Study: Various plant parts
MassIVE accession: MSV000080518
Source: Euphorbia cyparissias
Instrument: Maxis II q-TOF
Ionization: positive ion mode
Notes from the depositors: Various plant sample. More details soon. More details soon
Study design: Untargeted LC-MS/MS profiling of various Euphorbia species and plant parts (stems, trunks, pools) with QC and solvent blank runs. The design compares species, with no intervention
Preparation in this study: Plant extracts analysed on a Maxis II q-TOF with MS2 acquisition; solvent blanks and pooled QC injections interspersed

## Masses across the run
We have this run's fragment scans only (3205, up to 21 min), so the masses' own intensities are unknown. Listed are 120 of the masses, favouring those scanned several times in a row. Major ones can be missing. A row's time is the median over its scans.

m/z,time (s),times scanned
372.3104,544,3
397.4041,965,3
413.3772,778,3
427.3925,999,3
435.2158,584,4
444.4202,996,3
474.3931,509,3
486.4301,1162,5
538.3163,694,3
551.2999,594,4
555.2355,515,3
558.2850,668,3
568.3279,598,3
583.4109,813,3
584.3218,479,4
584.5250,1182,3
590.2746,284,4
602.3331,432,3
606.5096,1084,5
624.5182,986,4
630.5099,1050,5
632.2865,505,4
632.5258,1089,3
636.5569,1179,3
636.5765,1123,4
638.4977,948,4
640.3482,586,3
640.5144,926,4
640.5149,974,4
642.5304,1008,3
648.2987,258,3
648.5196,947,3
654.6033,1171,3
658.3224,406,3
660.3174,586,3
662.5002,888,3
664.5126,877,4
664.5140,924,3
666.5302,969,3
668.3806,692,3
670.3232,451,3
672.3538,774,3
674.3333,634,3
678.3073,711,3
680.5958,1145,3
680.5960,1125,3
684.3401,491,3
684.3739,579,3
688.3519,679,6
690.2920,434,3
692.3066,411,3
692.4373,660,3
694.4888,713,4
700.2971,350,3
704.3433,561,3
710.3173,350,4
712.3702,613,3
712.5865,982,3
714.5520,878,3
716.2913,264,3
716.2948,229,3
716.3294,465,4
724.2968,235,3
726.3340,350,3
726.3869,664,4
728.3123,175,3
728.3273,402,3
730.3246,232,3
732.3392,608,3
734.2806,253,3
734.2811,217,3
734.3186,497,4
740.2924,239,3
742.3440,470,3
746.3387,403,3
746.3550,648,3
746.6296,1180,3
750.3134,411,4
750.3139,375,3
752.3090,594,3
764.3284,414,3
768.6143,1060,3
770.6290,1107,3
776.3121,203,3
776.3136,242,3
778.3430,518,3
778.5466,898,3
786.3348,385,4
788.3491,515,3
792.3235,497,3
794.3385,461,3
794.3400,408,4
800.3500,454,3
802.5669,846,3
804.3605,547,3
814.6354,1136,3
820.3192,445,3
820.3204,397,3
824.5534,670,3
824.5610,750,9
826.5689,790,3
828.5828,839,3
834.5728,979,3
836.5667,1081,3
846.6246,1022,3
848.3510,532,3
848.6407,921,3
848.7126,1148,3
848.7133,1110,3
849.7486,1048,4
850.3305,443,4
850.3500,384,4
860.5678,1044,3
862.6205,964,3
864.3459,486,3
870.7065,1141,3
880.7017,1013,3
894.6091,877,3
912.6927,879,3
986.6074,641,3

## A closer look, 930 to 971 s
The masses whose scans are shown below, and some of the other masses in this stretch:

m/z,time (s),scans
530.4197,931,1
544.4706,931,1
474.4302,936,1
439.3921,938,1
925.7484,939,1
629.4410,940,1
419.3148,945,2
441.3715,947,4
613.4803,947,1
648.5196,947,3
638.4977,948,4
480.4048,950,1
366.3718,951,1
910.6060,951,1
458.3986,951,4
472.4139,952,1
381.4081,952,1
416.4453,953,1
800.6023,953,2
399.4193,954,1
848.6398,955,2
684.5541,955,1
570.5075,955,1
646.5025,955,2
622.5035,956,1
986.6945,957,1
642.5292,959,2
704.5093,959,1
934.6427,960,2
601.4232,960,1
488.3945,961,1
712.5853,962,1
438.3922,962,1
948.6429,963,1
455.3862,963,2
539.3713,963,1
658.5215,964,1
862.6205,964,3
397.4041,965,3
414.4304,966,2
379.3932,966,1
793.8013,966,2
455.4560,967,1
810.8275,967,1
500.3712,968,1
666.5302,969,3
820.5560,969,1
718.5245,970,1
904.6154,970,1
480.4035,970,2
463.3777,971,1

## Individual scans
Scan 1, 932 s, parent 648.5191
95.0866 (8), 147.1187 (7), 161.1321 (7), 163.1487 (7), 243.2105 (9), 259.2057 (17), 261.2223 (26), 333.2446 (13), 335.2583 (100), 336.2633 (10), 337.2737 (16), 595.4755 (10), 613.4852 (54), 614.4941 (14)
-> Tentative composition C39H70NO6+.

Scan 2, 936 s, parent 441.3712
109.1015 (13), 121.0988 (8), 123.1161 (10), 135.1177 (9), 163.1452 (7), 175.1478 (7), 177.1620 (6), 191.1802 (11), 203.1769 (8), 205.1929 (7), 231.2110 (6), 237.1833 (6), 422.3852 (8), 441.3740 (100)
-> Ion formula C30H49O2+; adduct and structure open.

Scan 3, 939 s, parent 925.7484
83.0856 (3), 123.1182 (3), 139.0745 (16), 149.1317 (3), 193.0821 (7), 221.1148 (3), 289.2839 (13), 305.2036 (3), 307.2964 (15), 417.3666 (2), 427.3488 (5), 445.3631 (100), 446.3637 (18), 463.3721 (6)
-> Ion formula C58H101O8+; adduct and structure open. This ion alone may not settle the call. Much of the strong signal is not assigned to this ion.

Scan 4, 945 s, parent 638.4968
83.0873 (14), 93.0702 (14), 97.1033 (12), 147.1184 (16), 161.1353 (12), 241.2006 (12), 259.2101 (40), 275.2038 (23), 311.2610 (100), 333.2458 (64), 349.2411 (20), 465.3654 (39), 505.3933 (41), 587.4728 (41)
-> Ion formula C37H68NO7+; adduct and structure open. Estimated probability 0.91.

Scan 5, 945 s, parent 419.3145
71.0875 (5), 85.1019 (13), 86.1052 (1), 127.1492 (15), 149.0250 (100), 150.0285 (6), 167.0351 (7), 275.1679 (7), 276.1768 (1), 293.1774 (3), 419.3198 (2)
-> Ion formula C26H43O4+; adduct and structure open. A better scan would help confirm this. Much of the strong signal is not assigned to this ion.

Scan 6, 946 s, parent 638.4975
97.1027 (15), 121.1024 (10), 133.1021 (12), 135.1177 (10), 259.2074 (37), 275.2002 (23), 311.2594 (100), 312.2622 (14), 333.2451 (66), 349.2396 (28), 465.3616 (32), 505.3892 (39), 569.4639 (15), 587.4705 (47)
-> Ion formula C37H68NO7+; adduct and structure open. Estimated probability 0.91.

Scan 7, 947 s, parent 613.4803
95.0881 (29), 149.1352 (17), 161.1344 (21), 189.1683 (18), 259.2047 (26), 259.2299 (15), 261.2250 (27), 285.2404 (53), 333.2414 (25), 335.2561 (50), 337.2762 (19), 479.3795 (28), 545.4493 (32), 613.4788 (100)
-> Ion formula C39H65O5+; adduct and structure open. A better scan would help confirm this.

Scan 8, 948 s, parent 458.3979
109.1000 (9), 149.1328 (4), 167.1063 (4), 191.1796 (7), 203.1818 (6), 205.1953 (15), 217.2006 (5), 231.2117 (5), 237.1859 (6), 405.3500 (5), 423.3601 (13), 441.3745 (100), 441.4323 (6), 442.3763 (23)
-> Ion formula C30H52NO2+; adduct and structure open. Estimated probability 0.99.

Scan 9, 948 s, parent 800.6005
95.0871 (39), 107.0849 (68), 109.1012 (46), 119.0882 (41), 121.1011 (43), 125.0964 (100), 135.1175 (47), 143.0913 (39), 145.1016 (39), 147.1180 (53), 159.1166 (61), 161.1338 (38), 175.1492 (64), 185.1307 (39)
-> Tentative composition C48H82NO8+. Estimated probability 0.51.

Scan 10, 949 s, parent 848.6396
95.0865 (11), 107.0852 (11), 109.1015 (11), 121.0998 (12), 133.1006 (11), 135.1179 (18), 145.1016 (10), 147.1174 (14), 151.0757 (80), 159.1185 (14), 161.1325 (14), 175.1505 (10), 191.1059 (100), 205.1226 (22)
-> Fragments with one fitting formula: 161.1325 C12H17+, 147.1174 C11H15+, 135.1179 C10H15+, 109.1015 C8H13+, 95.0865 C7H11+.

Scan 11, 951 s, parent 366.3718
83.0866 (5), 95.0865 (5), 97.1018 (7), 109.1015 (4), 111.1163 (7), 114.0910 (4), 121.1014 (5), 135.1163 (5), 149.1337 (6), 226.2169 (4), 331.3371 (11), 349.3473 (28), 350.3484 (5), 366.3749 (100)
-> Ion formula C24H48NO+; adduct and structure open. Estimated probability 1.00.

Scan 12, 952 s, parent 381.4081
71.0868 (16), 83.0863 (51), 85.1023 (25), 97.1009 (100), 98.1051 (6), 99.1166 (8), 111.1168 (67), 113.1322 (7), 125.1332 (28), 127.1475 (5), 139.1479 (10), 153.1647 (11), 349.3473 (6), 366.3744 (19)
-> Ion formula C26H53O+; adduct and structure open. This ion alone may not settle the call. Estimated probability 0.93.

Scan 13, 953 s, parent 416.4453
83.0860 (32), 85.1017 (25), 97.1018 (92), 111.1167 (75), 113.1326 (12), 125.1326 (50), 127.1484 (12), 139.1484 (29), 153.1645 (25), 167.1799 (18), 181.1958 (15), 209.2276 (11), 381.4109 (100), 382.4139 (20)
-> Ion C26H58NO2+, likely [M+NH4]+ of C26H54O2; structure open. Estimated probability 0.95.

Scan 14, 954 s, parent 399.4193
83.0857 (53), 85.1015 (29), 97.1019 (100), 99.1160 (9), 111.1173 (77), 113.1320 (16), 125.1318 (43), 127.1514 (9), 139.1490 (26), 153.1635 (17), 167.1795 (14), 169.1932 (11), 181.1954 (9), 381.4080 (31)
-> Comes out with scan 13, and together they fit one molecule, C26H54O2, as [M+NH4]+ there and [M+H]+ here. The ion is then C26H55O2+.
Possible structures for C26H54O2 [M+H]+ (probability):
  0.07 hexacosane-1,14-diol, CCCCCCCCCCCCC(O)CCCCCCCCCCCCCO
  0.06 hexacosane-1,13-diol, CCCCCCCCCCCCCC(O)CCCCCCCCCCCCO
  0.05 CCCCCCCCCCCCCCC(O)CCCCCCCCCCCO
  0.04 hexacosane-1,16-diol, CCCCCCCCCCC(O)CCCCCCCCCCCCCCCO
  0.04 1,26-Hexacosanediol, OCCCCCCCCCCCCCCCCCCCCCCCCCCO
  0.74 other

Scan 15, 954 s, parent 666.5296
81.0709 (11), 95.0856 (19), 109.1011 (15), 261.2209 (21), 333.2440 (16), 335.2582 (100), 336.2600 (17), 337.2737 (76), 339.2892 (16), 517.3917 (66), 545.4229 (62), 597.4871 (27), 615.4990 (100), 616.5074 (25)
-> Tentative composition C39H72NO7+.

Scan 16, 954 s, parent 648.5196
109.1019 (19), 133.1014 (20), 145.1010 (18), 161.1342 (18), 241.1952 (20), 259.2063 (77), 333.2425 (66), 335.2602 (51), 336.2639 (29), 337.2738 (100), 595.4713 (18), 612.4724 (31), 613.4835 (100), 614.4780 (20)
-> Precursor loses H2O + NH3 to 613.4835. Tentative composition C39H70NO6+. Estimated probability 0.78.

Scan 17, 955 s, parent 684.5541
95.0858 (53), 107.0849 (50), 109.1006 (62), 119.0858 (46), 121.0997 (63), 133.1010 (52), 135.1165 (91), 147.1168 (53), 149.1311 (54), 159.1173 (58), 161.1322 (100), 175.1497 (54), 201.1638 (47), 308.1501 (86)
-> Fragments with one fitting formula: 161.1322 C12H17+, 159.1173 C12H15+, 147.1168 C11H15+, 135.1165 C10H15+, 95.0858 C7H11+.

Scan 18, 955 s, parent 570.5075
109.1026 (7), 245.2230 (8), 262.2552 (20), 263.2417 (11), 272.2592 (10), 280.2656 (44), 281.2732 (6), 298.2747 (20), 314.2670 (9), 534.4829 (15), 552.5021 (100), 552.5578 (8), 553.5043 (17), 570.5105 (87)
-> Ion C34H68NO5+, likely [M+H]+ of C34H67NO5; structure open. Estimated probability 0.95.

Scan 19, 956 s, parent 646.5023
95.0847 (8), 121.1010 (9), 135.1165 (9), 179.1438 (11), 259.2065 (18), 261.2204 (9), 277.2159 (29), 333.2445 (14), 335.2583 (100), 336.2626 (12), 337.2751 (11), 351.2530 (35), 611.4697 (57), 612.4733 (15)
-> Precursor loses H2O + NH3 to 611.4697. Tentative composition C39H68NO6+.

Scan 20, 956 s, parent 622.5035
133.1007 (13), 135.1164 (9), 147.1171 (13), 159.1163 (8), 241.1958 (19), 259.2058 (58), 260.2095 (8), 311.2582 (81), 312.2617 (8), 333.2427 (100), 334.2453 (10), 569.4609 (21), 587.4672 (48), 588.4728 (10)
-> Ion formula C37H68NO6+; adduct and structure open. Estimated probability 1.00.

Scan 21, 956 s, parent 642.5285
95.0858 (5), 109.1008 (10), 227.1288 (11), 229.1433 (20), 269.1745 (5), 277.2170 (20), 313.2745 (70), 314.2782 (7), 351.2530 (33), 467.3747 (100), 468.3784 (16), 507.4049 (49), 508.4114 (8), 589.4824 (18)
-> Ion C37H72NO7+, likely [M+NH4]+ of C37H68O7; structure open. Estimated probability 0.74.

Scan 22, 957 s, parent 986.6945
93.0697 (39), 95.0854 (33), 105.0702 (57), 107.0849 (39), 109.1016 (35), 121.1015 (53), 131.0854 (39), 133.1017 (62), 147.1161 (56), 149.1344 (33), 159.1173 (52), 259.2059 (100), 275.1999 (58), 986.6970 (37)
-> Fragments with one fitting formula: 159.1173 C12H15+, 133.1017 C10H13+, 131.0854 C10H11+, 121.1015 C9H13+, 105.0702 C8H9+.

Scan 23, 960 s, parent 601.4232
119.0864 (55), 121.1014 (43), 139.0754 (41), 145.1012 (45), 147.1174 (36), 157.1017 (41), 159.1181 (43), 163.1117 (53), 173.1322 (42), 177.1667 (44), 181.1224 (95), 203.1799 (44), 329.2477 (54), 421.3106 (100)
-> Ion formula C40H57O4+; adduct and structure open. Estimated probability 1.00. Class: Prenol lipids.

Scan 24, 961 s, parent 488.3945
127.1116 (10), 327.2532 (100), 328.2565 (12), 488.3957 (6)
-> Tentative composition C27H54NO6+.

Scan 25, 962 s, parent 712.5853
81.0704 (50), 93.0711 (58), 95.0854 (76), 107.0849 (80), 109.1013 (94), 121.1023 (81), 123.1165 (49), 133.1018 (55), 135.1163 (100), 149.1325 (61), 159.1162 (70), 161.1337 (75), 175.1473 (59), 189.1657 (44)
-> Ion formula C45H78NO5+; adduct and structure open. Estimated probability 0.91.

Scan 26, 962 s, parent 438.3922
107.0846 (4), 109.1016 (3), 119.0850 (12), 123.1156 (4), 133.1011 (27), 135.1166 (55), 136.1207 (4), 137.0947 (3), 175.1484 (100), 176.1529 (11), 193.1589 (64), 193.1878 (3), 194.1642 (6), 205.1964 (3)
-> Ion C27H52NO3+, likely [M+NH4]+ of C27H48O3; structure open. Estimated probability 0.88.

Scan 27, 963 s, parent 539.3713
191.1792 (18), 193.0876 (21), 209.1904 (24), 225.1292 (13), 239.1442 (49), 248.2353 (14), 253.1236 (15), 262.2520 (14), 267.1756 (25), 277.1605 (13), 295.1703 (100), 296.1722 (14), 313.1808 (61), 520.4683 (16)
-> Tentative composition C34H51O5+. Estimated probability 0.84.

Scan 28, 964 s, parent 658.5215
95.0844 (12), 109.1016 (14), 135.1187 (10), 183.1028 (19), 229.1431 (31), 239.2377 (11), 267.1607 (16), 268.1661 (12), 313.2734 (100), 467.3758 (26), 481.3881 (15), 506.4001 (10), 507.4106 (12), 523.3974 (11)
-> Tentative composition C37H72NO8+.

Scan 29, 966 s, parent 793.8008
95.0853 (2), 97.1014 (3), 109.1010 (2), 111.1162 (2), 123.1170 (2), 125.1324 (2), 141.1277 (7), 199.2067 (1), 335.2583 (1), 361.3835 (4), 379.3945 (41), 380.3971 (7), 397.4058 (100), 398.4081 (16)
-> Ion formula C52H105O4+; adduct and structure open. Estimated probability 0.94.

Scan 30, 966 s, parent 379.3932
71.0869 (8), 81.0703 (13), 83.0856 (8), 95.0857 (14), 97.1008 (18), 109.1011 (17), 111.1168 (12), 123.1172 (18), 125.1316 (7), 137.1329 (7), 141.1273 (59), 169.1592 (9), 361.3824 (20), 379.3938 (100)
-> Ion formula C26H51O+; adduct and structure open. Estimated probability 0.99.

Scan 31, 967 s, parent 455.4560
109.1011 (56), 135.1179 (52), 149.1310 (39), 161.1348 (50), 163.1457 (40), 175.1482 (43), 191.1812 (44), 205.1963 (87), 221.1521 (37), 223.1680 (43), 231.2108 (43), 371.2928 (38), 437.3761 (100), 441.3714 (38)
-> Fragments with one fitting formula: 135.1179 C10H15+, 109.1011 C8H13+.

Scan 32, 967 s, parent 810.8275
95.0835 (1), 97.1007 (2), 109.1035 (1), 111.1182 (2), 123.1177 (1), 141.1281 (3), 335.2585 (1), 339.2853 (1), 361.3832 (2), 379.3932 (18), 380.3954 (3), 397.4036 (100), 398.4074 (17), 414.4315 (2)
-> Tentative composition C52H108NO4+. This ion alone may not settle the call. Estimated probability 0.88.

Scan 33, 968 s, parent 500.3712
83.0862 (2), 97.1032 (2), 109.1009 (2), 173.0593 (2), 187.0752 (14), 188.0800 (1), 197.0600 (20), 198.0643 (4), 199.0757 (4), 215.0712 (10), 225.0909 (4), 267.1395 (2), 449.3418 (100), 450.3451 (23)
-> Tentative composition C31H50NO4+.

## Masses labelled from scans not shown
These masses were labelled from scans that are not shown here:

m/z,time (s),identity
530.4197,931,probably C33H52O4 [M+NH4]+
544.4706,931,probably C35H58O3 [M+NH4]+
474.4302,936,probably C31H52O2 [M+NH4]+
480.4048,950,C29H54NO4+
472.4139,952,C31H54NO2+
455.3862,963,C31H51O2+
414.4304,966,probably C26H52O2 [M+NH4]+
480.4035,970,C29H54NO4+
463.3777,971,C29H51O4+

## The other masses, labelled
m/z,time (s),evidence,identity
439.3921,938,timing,probably [M+H-H2O]+ of the molecule that gives 474.4302 (C31H52O2)
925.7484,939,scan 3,probably C58H101O8+ (the spectrum may be mixed)
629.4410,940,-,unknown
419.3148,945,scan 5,probably C26H43O4+ (the spectrum may be mixed)
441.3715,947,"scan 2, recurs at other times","probably C30H49O2+ (perhaps background, or a peak's tail)"
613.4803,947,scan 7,probably C39H65O5+
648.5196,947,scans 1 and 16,tentatively C39H70NO6+
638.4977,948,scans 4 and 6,C37H68NO7+
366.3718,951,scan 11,C24H48NO+
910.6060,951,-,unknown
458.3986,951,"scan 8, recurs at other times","C30H52NO2+ (perhaps background, or a peak's tail)"
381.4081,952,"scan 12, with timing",probably [M+H-H2O]+ of the molecule that gives 399.4193 (C26H54O2)
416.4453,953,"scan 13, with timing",probably [M+NH4]+ of the molecule that gives 399.4193 (C26H54O2)
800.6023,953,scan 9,tentatively C48H82NO8+
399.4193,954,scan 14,probably C26H54O2 [M+H]+
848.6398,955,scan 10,unknown
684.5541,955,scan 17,unknown
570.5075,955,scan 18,probably C34H67NO5 [M+H]+
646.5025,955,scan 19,tentatively C39H68NO6+
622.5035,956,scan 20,C37H68NO6+
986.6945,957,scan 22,unknown
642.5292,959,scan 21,probably C37H68O7 [M+NH4]+
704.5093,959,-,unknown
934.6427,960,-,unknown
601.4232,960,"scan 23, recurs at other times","C40H57O4+ (perhaps background, or a peak's tail)"
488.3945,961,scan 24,tentatively C27H54NO6+
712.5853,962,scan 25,C45H78NO5+
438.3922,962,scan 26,probably C27H48O3 [M+NH4]+
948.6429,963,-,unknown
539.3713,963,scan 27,tentatively C34H51O5+
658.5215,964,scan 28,tentatively C37H72NO8+
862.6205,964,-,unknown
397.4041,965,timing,probably [M+H]+ of the molecule that gives 414.4304 (C26H52O2)
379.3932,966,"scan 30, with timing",probably [M+H-H2O]+ of the molecule that gives 414.4304 (C26H52O2)
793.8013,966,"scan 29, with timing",probably [2M+H]+ of the molecule that gives 414.4304 (C26H52O2)
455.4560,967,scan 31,unknown
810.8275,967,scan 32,tentatively C52H108NO4+
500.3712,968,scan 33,tentatively C31H50NO4+
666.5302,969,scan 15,tentatively C39H72NO7+
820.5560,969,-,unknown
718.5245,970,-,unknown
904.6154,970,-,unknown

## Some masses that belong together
- At 936 s, 2 masses probably come from one molecule, C31H52O2: 474.4302 [M+NH4]+ and 439.3921 [M+H-H2O]+.
- At 954 s, 3 masses probably come from one molecule, C26H54O2: 399.4193 [M+H]+, 416.4453 [M+NH4]+ and 381.4081 [M+H-H2O]+.
- At 966 s, 4 masses probably come from one molecule, C26H52O2: 414.4304 [M+NH4]+, 397.4041 [M+H]+, 379.3932 [M+H-H2O]+ and 793.8013 [2M+H]+.